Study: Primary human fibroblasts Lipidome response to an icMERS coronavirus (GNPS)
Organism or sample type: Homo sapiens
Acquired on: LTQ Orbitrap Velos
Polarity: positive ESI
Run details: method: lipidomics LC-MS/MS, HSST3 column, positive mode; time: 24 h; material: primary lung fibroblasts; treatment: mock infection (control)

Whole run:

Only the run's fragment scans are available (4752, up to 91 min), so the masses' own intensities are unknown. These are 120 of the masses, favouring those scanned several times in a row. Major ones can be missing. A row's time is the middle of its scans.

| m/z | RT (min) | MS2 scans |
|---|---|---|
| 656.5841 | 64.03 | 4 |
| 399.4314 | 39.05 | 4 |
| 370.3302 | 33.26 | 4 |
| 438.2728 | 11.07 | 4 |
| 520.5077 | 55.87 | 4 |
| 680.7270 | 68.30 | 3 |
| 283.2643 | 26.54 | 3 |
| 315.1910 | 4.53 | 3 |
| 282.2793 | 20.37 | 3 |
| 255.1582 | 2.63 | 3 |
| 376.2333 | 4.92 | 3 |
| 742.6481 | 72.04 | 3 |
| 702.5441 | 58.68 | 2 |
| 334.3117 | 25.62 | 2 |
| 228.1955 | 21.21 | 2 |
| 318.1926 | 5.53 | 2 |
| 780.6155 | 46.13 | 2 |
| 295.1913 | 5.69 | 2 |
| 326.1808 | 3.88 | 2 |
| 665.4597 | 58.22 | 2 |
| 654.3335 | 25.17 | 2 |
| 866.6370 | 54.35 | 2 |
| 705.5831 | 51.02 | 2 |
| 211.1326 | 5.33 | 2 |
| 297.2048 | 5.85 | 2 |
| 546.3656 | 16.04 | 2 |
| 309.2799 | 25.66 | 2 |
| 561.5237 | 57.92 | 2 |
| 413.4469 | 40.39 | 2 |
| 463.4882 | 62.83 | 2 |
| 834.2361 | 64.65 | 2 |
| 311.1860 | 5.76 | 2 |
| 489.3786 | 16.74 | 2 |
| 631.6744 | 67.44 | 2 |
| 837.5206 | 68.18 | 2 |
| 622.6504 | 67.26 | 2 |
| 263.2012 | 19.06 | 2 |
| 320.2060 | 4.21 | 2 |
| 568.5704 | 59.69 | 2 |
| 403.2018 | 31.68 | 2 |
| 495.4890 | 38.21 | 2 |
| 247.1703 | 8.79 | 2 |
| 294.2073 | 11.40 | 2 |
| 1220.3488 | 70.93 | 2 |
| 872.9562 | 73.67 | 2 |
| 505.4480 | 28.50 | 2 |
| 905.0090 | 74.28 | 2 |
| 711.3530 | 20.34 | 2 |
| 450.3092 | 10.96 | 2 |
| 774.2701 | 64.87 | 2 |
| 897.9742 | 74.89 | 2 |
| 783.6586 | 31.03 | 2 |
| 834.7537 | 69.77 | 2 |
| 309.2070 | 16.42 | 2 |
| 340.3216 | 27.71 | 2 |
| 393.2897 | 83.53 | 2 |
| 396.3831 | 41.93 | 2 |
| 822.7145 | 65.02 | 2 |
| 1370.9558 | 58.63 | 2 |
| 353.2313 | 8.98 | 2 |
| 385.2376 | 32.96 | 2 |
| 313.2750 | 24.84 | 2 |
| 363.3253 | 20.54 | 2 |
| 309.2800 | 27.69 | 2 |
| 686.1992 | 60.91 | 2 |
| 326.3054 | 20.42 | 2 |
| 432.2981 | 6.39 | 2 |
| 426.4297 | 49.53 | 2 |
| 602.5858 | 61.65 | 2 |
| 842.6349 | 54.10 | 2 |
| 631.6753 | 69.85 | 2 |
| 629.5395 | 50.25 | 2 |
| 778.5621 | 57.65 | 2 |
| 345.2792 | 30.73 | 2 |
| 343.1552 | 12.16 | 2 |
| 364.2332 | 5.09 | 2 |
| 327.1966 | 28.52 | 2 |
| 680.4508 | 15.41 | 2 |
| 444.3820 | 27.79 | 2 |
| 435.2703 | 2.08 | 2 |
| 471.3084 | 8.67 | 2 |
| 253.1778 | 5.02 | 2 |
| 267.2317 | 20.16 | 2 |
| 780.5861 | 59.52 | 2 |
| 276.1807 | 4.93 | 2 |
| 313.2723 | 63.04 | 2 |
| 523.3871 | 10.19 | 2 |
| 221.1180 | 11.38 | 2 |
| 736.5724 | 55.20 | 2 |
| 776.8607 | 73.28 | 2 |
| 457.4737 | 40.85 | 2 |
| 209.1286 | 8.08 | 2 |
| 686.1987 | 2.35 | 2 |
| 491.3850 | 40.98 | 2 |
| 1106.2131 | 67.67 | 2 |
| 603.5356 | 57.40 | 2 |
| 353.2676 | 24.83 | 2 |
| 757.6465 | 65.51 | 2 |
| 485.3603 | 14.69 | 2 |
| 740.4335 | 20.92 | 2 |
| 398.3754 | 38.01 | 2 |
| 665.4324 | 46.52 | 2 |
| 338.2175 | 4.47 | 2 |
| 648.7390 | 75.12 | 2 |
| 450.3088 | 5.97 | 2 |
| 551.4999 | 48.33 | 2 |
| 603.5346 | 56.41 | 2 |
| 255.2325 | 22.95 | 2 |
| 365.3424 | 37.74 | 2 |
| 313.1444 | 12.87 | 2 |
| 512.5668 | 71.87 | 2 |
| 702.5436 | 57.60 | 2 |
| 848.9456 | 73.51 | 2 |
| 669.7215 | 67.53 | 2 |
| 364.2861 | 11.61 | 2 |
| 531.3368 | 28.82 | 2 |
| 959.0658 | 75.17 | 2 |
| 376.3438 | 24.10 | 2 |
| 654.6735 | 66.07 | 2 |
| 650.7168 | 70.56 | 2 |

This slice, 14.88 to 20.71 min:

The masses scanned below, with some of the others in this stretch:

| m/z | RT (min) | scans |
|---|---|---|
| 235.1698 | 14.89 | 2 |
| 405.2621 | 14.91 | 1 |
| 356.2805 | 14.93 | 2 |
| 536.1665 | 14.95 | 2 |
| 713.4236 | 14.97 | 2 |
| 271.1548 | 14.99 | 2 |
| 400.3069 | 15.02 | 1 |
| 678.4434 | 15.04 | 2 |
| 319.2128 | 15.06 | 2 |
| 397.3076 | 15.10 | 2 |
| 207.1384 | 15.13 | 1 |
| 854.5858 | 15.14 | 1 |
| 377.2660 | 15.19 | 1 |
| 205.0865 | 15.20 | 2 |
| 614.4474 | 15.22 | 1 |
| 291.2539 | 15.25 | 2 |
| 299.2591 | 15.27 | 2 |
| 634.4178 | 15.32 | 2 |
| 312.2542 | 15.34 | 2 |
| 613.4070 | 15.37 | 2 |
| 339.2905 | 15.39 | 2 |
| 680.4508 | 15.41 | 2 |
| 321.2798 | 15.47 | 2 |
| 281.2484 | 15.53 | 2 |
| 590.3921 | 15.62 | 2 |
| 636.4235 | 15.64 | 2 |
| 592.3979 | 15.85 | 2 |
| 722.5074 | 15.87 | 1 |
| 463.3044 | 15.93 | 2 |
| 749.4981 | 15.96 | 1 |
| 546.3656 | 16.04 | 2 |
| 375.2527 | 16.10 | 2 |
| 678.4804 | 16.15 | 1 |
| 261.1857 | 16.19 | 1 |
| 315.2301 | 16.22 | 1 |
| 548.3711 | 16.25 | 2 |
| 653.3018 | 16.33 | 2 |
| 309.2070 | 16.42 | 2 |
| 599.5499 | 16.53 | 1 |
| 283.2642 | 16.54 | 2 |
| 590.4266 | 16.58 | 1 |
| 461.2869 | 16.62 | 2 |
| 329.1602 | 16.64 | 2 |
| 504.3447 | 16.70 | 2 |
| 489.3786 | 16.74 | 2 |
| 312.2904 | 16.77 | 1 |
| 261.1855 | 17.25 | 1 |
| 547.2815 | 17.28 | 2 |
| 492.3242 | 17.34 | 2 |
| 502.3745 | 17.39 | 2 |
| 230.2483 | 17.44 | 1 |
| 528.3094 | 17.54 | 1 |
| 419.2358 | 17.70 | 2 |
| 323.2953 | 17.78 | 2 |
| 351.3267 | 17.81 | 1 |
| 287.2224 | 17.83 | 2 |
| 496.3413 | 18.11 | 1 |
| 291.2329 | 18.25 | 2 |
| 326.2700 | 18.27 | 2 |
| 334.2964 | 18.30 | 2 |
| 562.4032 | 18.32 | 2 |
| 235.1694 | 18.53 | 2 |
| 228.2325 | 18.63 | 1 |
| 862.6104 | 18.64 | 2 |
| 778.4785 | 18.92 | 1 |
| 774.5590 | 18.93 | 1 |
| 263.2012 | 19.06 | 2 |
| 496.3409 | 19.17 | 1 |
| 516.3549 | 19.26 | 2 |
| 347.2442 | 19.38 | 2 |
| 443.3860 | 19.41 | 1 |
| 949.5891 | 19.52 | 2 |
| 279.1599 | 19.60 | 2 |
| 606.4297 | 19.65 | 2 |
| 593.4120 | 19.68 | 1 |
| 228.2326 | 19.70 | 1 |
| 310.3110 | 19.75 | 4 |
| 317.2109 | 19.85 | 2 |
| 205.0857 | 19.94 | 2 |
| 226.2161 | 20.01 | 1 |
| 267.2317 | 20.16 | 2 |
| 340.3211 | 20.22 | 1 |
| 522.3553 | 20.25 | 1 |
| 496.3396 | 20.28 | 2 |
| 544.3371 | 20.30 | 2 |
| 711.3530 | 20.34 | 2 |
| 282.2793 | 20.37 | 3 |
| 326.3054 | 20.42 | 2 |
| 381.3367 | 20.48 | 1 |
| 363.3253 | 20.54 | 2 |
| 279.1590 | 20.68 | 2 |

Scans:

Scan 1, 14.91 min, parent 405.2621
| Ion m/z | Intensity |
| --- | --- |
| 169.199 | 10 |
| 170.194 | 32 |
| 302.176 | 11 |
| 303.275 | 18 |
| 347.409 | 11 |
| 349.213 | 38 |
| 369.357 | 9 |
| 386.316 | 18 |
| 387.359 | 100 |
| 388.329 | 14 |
The ion is C22H38NaO5+. Another ion of the same compound would help confirm this.

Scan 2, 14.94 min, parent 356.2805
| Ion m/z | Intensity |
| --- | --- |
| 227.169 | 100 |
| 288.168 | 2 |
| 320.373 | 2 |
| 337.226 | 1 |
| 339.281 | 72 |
The ion is C20H38NO4+. A better scan would help confirm this. Much of the strong signal is not assigned to this ion.

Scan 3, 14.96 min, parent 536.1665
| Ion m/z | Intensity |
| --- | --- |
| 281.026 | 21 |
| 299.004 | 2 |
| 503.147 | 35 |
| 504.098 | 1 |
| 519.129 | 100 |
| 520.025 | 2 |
Reads as siloxane background ion. A better scan would help confirm this. (p = 0.93)

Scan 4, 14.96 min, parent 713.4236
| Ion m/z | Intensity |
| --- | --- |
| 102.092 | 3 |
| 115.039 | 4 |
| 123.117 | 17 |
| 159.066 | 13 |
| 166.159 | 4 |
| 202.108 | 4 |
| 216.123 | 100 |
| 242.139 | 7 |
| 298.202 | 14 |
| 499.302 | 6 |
Ion formula probably C36H61N2O12+. (p = 0.67).
Peaks:
- m/z 499.302 C25H43N2O8+
- m/z 298.202 C16H28NO4+
- m/z 242.139 C12H20NO4+
- m/z 216.123 C10H18NO4+
- m/z 202.108 C9H16NO4+
- m/z 166.159 C11H20N+
- m/z 159.066 C7H11O4+
- m/z 123.117 C9H15+

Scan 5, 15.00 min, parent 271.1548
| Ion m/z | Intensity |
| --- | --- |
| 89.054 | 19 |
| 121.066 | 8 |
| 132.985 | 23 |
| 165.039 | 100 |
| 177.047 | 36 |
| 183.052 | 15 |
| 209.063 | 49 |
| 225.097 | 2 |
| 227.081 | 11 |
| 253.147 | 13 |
The ion is C14H23O5+. A better scan would help confirm this. Much of the strong signal is not assigned to this ion.

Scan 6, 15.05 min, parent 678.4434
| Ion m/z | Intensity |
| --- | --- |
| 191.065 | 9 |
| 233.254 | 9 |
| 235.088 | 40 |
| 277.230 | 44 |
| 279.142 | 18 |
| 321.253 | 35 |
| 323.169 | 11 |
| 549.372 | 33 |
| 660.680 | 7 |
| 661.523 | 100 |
The ion is C34H64NO12+. A better scan would help confirm this. Much of the strong signal is not assigned to this ion.

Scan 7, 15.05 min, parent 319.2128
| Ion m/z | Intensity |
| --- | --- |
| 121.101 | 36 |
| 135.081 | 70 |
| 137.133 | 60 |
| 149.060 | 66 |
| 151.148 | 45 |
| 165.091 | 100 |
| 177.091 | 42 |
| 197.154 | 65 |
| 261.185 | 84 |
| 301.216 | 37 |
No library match. Candidate ion formulas, none certain: C17H27N4O2+ 0.10. Small ions: 151.148 C11H19+, 137.133 C10H17+, 121.101 C9H13+.

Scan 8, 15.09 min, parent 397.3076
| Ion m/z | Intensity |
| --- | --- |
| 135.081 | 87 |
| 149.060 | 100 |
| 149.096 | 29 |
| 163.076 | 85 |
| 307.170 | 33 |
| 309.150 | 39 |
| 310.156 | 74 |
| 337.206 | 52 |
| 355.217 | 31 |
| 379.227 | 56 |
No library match. No confident formula.

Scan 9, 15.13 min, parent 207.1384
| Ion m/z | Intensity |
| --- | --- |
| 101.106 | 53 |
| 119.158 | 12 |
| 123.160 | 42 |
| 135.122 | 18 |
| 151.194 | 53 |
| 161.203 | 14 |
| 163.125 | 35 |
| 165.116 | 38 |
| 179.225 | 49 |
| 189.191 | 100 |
The ion is C13H19O2+. A better scan would help confirm this. Much of the strong signal is not assigned to this ion.

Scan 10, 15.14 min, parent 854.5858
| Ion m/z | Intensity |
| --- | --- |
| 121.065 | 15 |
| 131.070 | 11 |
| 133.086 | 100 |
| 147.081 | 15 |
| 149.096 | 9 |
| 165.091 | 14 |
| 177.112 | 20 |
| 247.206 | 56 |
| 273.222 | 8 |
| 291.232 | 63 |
Tentatively CCCCCCCCCc1ccc(OCCOCCOCCOCCOCCOCCOCCOCCOCCOCCOCCOCCOCCOCCO)cc1 or a related isomer (C43H80O15, [M+NH4]+). (p = 0.52). Class: Phenol ethers.
Possible structures for C43H80O15 [M+NH4]+ (probability):
- CCCCCCCCCc1ccc(OCCOCCOCCOCCOCCOCCOCCOCCOCCOCCOCCOCCOCCOCCO)cc1: 0.15
- CCC(C)CCC(CC)c1ccc(OCCOCCOCCOCCOCCOCCOCCOCCOCCOCCOCCOCCOCCOCCO)cc1: 0.04
- CCCCCCC(C)(C)c1ccc(OCCOCCOCCOCCOCCOCCOCCOCCOCCOCCOCCOCCOCCOCCO)cc1: 0.03
- not listed: 0.78
Peaks:
- m/z 291.232 C19H31O2+
- m/z 273.222 C19H29O+
- m/z 247.206 C17H27O+
- m/z 177.112 C8H17O4+
- m/z 165.091 C10H13O2+
- m/z 149.096 C10H13O+
- m/z 147.081 C10H11O+
- m/z 133.086 C6H13O3+
- m/z 131.070 C6H11O3+
- m/z 121.065 C8H9O+

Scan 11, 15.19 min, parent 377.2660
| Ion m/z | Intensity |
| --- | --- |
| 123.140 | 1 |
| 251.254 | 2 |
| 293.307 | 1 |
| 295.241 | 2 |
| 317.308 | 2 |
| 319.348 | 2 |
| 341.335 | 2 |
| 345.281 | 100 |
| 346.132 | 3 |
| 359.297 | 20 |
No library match. Candidate ion formulas, none certain: C23H37O4+ 0.12.

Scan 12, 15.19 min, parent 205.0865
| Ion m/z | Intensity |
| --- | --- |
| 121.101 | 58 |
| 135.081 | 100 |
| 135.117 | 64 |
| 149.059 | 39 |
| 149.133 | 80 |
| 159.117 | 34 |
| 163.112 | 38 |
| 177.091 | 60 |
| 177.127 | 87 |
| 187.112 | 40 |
The ion is C12H13O3+.

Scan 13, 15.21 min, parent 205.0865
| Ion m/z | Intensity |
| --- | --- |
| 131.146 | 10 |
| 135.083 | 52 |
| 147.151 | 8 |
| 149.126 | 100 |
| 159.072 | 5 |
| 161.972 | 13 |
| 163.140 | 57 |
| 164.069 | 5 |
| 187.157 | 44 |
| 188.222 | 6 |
The ion is C12H13O3+. A better scan would help confirm this. Much of the strong signal is not assigned to this ion.

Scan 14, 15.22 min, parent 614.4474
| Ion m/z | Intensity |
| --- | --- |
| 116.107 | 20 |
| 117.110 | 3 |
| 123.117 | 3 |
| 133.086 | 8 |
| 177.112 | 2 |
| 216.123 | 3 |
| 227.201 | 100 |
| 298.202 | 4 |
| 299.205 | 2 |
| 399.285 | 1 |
Tentatively CCCCCCCCCCCC(=O)OCCOCCOCCOCCOCCOCCOCCOCCOCCO or a related isomer (C30H60O11, [M+NH4]+). (p = 0.57). Class: Fatty Acyls.
Peaks:
- m/z 227.201 C14H27O2+
- m/z 133.086 C6H13O3+

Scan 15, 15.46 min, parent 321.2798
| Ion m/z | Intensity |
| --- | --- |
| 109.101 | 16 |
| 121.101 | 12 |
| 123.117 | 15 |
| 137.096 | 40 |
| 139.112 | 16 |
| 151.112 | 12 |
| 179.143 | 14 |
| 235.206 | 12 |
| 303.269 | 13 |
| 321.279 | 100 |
The ion is C21H37O2+. (p = 0.97).
Peaks:
- m/z 321.279 precursor
- m/z 303.269 C21H35O+ (loss of H2O)
- m/z 235.206 C16H27O+ (loss of C5H10O)
- m/z 179.143 C12H19O+
- m/z 151.112 C10H15O+
- m/z 139.112 C9H15O+
- m/z 137.096 C9H13O+
- m/z 123.117 C9H15+
- m/z 121.101 C9H13+
- m/z 109.101 C8H13+

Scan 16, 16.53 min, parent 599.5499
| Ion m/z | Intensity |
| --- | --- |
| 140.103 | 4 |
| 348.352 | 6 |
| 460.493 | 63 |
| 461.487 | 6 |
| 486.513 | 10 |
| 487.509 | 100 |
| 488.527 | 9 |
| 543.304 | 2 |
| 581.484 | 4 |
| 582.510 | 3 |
Likely formula C35H66N8 ([M+H]+, ion C35H67N8+). A better scan would help confirm this. (p = 0.81).
Possible structures for C35H66N8 [M+H]+ (probability):
- CC(C)(C)CC(C)(C)Nc1nc2nc(n1)N(C1CC(C)(C)NC(C)(C)C1)CCCCCCN2C1CC(C)(C)NC(C)(C)C1: 0.20
- Cc1nc(NC2CCCCC2)nc(N(CCCCCCN(C)C2CC(C)(C)NC(C)(C)C2)C2CC(C)(C)NC(C)(C)C2)n1: 0.05
- not listed: 0.75
Peaks:
- m/z 461.487 C31H61N2+

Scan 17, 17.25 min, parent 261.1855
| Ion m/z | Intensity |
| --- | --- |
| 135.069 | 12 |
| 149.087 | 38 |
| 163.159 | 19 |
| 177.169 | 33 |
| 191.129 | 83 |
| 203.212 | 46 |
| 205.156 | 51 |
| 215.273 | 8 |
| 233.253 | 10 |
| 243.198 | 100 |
Ion formula probably C17H25O2+. A better scan would help confirm this. Much of the strong signal is not assigned to this ion.

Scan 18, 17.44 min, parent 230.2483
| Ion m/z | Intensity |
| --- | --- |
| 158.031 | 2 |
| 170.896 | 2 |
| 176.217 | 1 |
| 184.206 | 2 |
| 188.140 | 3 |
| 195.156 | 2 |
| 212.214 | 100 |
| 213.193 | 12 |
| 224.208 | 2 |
The ion is C14H32NO+. (p = 0.97)

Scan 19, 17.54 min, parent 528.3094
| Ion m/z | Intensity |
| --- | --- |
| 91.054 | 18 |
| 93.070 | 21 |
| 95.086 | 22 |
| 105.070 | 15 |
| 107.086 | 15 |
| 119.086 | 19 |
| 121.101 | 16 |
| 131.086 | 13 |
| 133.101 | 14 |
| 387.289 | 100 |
lysophosphatidylethanolamine; LPE 22:5; C27H46NO7P; [M+H]+.
Peaks:
- m/z 387.289 C25H39O3+
- m/z 133.101 C10H13+
- m/z 131.086 C10H11+
- m/z 121.101 C9H13+
- m/z 119.086 C9H11+
- m/z 107.086 C8H11+
- m/z 105.070 C8H9+
- m/z 95.086 C7H11+
- m/z 93.070 C7H9+
- m/z 91.054 C7H7+

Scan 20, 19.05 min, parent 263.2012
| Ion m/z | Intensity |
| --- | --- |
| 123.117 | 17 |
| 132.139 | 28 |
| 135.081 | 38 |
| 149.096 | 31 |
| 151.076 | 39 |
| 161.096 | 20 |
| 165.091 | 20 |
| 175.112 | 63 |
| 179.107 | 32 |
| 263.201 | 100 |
The ion is C17H27O2+. (p = 0.99).
Peaks:
- m/z 263.201 precursor
- m/z 179.107 C11H15O2+ (loss of C6H12)
- m/z 175.112 C12H15O+ (loss of C5H12O)
- m/z 165.091 C10H13O2+ (loss of C7H14)
- m/z 161.096 C11H13O+
- m/z 151.076 C9H11O2+
- m/z 149.096 C10H13O+
- m/z 135.081 C9H11O+
- m/z 123.117 C9H15+

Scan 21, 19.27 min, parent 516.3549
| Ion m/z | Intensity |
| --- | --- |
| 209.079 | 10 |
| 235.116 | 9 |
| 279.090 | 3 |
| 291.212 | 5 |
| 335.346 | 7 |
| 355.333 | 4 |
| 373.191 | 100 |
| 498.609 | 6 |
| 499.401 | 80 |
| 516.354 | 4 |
The ion is C27H50NO8+. A better scan would help confirm this. Much of the strong signal is not assigned to this ion.

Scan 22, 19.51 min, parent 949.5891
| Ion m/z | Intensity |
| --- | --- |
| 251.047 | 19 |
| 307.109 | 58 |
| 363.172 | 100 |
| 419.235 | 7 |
Ion formula probably C56H87O8P2+. (p = 0.68)

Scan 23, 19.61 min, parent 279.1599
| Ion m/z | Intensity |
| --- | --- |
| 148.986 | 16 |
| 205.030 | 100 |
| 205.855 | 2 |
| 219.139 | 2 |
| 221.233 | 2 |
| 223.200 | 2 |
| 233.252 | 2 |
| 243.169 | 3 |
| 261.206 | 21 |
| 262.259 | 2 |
The ion is C16H23O4+. A better scan would help confirm this. Much of the strong signal is not assigned to this ion.

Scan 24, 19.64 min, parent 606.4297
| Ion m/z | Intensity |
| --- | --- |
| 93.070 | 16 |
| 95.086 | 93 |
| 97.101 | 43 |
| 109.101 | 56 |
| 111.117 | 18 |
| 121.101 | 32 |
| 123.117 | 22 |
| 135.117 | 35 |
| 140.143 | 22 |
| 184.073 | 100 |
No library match. No confident formula. Small ions: 140.143 C9H18N+, 135.117 C10H15+, 123.117 C9H15+, 111.117 C8H15+, 109.101 C8H13+, 97.101 C7H13+, 95.086 C7H11+, 93.070 C7H9+.

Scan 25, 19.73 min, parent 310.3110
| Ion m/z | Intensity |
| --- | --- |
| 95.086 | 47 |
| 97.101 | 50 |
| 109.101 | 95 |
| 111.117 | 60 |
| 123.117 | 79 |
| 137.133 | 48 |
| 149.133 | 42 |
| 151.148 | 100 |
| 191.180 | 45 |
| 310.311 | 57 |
Ion formula probably C20H40NO+. (p = 0.55).
Peaks:
- m/z 310.311 precursor
- m/z 151.148 C11H19+
- m/z 149.133 C11H17+
- m/z 137.133 C10H17+
- m/z 123.117 C9H15+
- m/z 111.117 C8H15+
- m/z 109.101 C8H13+
- m/z 97.101 C7H13+
- m/z 95.086 C7H11+

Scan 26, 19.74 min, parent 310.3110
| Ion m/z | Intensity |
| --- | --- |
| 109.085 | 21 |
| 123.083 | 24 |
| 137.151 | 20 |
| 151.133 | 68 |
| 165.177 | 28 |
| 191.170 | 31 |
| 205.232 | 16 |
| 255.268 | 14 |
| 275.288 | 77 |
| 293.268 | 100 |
Ion formula probably C20H40NO+. Much of the strong signal is not assigned to this ion.

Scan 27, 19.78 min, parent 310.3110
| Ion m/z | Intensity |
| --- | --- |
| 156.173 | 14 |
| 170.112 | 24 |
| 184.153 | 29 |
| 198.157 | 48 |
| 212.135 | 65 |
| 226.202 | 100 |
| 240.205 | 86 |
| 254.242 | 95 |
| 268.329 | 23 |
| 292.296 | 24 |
Ion formula probably C20H40NO+. A better scan would help confirm this. Much of the strong signal is not assigned to this ion.

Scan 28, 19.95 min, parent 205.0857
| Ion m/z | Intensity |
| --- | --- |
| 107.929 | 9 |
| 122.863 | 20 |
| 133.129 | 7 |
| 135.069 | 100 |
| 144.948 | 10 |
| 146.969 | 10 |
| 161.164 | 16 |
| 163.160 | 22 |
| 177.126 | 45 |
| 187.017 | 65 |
The ion is C12H13O3+. A better scan would help confirm this. Much of the strong signal is not assigned to this ion.

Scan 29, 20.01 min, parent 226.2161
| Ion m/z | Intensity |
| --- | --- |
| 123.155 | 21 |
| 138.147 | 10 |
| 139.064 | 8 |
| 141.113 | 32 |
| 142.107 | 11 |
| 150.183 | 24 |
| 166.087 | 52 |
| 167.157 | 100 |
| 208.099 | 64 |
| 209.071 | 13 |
Ion formula probably C14H28NO+. A better scan would help confirm this. Much of the strong signal is not assigned to this ion.

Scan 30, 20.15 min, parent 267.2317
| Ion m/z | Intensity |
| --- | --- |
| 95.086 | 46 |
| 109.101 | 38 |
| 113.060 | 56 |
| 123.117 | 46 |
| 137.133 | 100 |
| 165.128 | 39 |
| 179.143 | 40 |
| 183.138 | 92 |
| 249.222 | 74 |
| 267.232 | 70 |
Likely formula C17H30O2 ([M+H]+, ion C17H31O2+). (p = 0.75).
Possible structures for C17H30O2 [M+H]+ (probability):
- 4-dodecyl-2-methyl-2H-furan-5-one, CCCCCCCCCCCCC1=CC(C)OC1=O: 0.15
- Capensifuranone, CCCC(C)CC(C)CC(C)C1OC(=O)C(C)=C1C: 0.07
- 2-heptyl-4-hexyl-2H-furan-5-one, CCCCCCCC1C=C(CCCCCC)C(=O)O1: 0.06
- not listed: 0.72
Peaks:
- m/z 267.232 precursor
- m/z 249.222 C17H29O+ (loss of H2O)
- m/z 183.138 C11H19O2+ (loss of C6H12)
- m/z 179.143 C12H19O+ (loss of C5H12O)
- m/z 165.128 C11H17O+
- m/z 137.133 C10H17+
- m/z 123.117 C9H15+
- m/z 113.060 C6H9O2+
- m/z 109.101 C8H13+
- m/z 95.086 C7H11+

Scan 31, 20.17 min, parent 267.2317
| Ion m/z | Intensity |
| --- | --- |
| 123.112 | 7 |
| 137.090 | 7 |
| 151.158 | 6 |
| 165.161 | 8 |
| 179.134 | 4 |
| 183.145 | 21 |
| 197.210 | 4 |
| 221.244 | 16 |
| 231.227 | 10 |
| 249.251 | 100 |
The ion is C17H31O2+. A better scan would help confirm this. Much of the strong signal is not assigned to this ion.

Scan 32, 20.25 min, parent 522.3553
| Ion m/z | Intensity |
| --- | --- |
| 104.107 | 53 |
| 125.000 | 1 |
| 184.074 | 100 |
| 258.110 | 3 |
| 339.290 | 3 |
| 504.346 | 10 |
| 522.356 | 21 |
lysophosphatidylcholine; LPC 18:1; C26H52NO7P; [M+H]+.
Peaks:
- m/z 522.356 precursor
- m/z 504.346 C26H51NO6P+ (loss of H2O)
- m/z 184.074 C5H15NO4P+
- m/z 104.107 C5H14NO+

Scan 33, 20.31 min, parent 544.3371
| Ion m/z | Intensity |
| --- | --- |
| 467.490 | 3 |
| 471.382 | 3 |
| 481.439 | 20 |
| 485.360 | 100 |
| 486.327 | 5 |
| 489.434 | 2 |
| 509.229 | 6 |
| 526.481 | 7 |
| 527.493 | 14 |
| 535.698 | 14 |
Appears at about the same time as scan 32, and the two masses fit one molecule, C26H52NO7P, as [M+H]+ there and [M+Na]+ here. That would make the ion C26H52NNaO7P+.

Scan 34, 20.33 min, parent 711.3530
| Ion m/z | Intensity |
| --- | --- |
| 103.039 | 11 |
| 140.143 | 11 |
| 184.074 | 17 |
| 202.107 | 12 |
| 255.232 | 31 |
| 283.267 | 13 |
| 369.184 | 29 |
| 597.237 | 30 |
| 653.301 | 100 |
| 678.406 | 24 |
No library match. No confident formula. Small ions: 140.143 C9H18N+, 103.039 C4H7O3+.

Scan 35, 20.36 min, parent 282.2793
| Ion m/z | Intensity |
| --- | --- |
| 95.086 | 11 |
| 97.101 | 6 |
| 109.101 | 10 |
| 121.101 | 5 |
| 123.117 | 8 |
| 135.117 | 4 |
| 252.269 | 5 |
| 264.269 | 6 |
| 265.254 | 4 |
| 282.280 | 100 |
Likely formula C18H35NO ([M+H]+, ion C18H36NO+). (p = 0.84).
Peaks:
- m/z 282.280 precursor
- m/z 265.254 C18H33O+ (loss of NH3)
- m/z 264.269 C18H34N+ (loss of H2O)
- m/z 252.269 C17H34N+ (loss of CH2O)
- m/z 135.117 C10H15+
- m/z 123.117 C9H15+
- m/z 121.101 C9H13+
- m/z 109.101 C8H13+
- m/z 97.101 C7H13+
- m/z 95.086 C7H11+

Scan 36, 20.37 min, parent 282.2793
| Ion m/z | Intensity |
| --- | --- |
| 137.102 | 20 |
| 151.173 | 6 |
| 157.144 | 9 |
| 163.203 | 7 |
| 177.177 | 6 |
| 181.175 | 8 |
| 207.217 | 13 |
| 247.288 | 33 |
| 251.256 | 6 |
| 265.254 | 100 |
Ion formula probably C18H36NO+. (p = 0.84).
Peaks:
- m/z 265.254 C18H33O+ (loss of NH3)

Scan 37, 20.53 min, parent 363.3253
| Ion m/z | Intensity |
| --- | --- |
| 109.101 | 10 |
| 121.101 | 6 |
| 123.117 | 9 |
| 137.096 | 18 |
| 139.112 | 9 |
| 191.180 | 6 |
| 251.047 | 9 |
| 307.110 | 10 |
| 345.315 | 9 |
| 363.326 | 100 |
Ion formula probably C24H43O2+. (p = 0.81).
Peaks:
- m/z 363.326 precursor
- m/z 345.315 C24H41O+ (loss of H2O)
- m/z 191.180 C14H23+
- m/z 139.112 C9H15O+
- m/z 137.096 C9H13O+
- m/z 123.117 C9H15+
- m/z 121.101 C9H13+
- m/z 109.101 C8H13+

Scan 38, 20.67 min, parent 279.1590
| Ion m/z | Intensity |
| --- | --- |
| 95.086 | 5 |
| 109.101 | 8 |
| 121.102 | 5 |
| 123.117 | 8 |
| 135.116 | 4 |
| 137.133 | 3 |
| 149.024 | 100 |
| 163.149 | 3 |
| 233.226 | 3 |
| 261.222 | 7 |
Likely formula C16H22O4 ([M+H]+, ion C16H23O4+). (p = 0.97). Class: Benzene and substituted derivatives.
Possible structures for C16H22O4 [M+H]+ (probability):
- Dibutyl phthalate, CCCCOC(=O)c1ccccc1C(=O)OCCCC: 0.20
- Diisobutyl phthalate, CC(C)COC(=O)c1ccccc1C(=O)OCC(C)C: 0.11
- MEHP, CCCCC(CC)COC(=O)c1ccccc1C(=O)O: 0.06
- Octyl hydrogen phthalate, CCCCCCCCOC(=O)c1ccccc1C(=O)O: 0.04
- not listed: 0.59
Peaks:
- m/z 149.024 C8H5O3+
- m/z 123.117 C9H15+
- m/z 121.102 C9H13+
- m/z 109.101 C8H13+
- m/z 95.086 C7H11+

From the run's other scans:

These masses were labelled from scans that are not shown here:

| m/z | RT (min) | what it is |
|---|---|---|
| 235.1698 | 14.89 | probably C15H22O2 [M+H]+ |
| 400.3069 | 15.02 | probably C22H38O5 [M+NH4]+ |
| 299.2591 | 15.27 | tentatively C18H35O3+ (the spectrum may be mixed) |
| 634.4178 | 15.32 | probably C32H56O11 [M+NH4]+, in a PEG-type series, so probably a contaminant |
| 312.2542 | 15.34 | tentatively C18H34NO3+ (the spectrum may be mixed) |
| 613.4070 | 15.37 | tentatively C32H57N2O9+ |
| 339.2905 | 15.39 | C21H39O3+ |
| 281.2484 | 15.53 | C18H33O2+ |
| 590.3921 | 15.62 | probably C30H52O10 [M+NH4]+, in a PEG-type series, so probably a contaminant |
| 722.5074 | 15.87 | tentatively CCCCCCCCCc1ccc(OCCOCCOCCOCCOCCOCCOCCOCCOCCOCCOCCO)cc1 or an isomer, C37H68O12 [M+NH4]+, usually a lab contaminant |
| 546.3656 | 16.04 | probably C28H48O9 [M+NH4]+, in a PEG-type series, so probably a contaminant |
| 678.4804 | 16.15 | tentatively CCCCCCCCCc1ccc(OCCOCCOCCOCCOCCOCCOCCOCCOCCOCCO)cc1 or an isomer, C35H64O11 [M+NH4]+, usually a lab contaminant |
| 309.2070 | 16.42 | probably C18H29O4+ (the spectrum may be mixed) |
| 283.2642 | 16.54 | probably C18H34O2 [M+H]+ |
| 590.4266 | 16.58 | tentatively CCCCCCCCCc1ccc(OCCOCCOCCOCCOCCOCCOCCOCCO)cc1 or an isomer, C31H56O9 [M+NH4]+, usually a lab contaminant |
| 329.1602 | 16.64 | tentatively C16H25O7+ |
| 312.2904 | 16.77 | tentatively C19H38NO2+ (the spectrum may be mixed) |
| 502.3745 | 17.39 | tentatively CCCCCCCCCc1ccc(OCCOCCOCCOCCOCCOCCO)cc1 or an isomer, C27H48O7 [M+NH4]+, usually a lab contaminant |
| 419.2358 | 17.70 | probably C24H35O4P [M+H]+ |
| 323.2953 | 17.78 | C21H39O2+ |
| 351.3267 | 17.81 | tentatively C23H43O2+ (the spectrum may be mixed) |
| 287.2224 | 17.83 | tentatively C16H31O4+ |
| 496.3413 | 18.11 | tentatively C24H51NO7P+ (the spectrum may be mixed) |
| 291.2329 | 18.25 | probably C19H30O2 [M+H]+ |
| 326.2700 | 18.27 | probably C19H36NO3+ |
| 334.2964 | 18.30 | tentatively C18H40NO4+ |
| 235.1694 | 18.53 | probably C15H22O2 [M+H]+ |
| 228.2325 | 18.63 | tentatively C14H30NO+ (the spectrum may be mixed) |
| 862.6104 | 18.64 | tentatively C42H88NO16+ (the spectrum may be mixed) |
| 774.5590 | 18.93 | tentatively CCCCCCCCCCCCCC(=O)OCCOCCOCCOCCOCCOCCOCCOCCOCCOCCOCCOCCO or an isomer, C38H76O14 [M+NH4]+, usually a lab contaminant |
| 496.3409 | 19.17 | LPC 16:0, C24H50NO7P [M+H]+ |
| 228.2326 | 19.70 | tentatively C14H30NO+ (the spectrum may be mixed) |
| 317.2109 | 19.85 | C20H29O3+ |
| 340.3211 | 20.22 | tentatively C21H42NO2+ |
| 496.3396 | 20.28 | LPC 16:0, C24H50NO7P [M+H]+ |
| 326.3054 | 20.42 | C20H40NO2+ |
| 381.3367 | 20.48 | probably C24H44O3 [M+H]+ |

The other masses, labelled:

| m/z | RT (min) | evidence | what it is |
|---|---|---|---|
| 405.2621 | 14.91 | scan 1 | probably C22H38NaO5+ |
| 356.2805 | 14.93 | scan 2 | probably C20H38NO4+ (the spectrum may be mixed) |
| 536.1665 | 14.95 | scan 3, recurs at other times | probably a siloxane background ion (perhaps background, or a peak's tail) |
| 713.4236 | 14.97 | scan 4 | tentatively C36H61N2O12+ |
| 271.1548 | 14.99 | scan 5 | probably C14H23O5+ (the spectrum may be mixed) |
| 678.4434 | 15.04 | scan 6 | probably C34H64NO12+ (the spectrum may be mixed), in a PEG-type series, so probably a contaminant |
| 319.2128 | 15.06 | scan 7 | not assigned |
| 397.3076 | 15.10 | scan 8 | not assigned |
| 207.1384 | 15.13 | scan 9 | probably C13H19O2+ (the spectrum may be mixed) |
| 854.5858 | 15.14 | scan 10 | tentatively CCCCCCCCCc1ccc(OCCOCCOCCOCCOCCOCCOCCOCCOCCOCCOCCOCCOCCOCCO)cc1 or an isomer, C43H80O15 [M+NH4]+, usually a lab contaminant |
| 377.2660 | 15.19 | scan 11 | not assigned |
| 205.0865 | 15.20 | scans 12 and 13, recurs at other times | probably C12H13O3+ (perhaps background, or a peak's tail) |
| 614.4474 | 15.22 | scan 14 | tentatively CCCCCCCCCCCC(=O)OCCOCCOCCOCCOCCOCCOCCOCCOCCO or an isomer, C30H60O11 [M+NH4]+, usually a lab contaminant |
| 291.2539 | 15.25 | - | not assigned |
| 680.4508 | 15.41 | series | probably an ethoxylated polymer, in a series 44.026 Da apart in neutral mass |
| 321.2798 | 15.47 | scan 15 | C21H37O2+ |
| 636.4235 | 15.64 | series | probably an ethoxylated polymer, in a series 44.026 Da apart in neutral mass |
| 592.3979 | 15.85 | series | probably an ethoxylated polymer, in a series 44.026 Da apart in neutral mass |
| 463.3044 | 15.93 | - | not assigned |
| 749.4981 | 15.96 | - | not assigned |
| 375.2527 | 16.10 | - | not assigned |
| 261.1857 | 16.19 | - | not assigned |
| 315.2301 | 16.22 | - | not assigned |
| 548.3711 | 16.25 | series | probably an ethoxylated polymer, in a series 44.026 Da apart in neutral mass |
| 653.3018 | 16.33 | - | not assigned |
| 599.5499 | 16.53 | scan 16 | probably C35H66N8 [M+H]+ |
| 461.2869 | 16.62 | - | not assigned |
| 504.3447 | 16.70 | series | probably an ethoxylated polymer, in a series 44.026 Da apart in neutral mass |
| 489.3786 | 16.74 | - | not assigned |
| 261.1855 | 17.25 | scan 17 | tentatively C17H25O2+ (the spectrum may be mixed) |
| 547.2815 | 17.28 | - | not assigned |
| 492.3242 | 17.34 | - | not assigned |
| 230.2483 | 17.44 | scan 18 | C14H32NO+ |
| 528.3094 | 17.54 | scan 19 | LPE 22:5, C27H46NO7P [M+H]+ |
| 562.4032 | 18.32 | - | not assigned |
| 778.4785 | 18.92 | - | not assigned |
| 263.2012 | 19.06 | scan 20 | C17H27O2+ |
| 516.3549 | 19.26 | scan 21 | probably C27H50NO8+ (the spectrum may be mixed) |
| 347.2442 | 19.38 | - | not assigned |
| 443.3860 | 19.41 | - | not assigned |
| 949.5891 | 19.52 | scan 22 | tentatively C56H87O8P2+ |
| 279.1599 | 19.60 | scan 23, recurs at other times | probably C16H23O4+ (the spectrum may be mixed) (perhaps background, or a peak's tail) |
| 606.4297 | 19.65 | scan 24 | not assigned |
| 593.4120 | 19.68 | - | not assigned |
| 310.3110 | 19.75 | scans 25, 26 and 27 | tentatively C20H40NO+ |
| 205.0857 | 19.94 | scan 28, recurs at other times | probably C12H13O3+ (the spectrum may be mixed) (perhaps background, or a peak's tail) |
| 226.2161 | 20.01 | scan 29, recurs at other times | tentatively C14H28NO+ (the spectrum may be mixed) (perhaps background, or a peak's tail) |
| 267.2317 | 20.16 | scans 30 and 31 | probably C17H30O2 [M+H]+ |
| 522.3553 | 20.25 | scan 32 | LPC 18:1, C26H52NO7P [M+H]+ |
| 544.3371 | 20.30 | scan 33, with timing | probably [M+Na]+ of the molecule that gives 522.3553 (LPC 18:1) |
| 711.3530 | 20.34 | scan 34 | not assigned |
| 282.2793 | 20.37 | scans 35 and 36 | probably C18H35NO [M+H]+ |
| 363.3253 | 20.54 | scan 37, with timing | probably [M+H-H2O]+ of the molecule that gives 381.3367 (C24H44O3) |
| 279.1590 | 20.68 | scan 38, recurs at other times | probably C16H22O4 [M+H]+ (perhaps background, or a peak's tail) |

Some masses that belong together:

- At 20.25 min, 2 masses probably come from one molecule, LPC 18:1 (C26H52NO7P): 522.3553 [M+H]+ and 544.3371 [M+Na]+.
- At 20.48 min, 2 masses probably come from one molecule, C24H44O3: 381.3367 [M+H]+ and 363.3253 [M+H-H2O]+.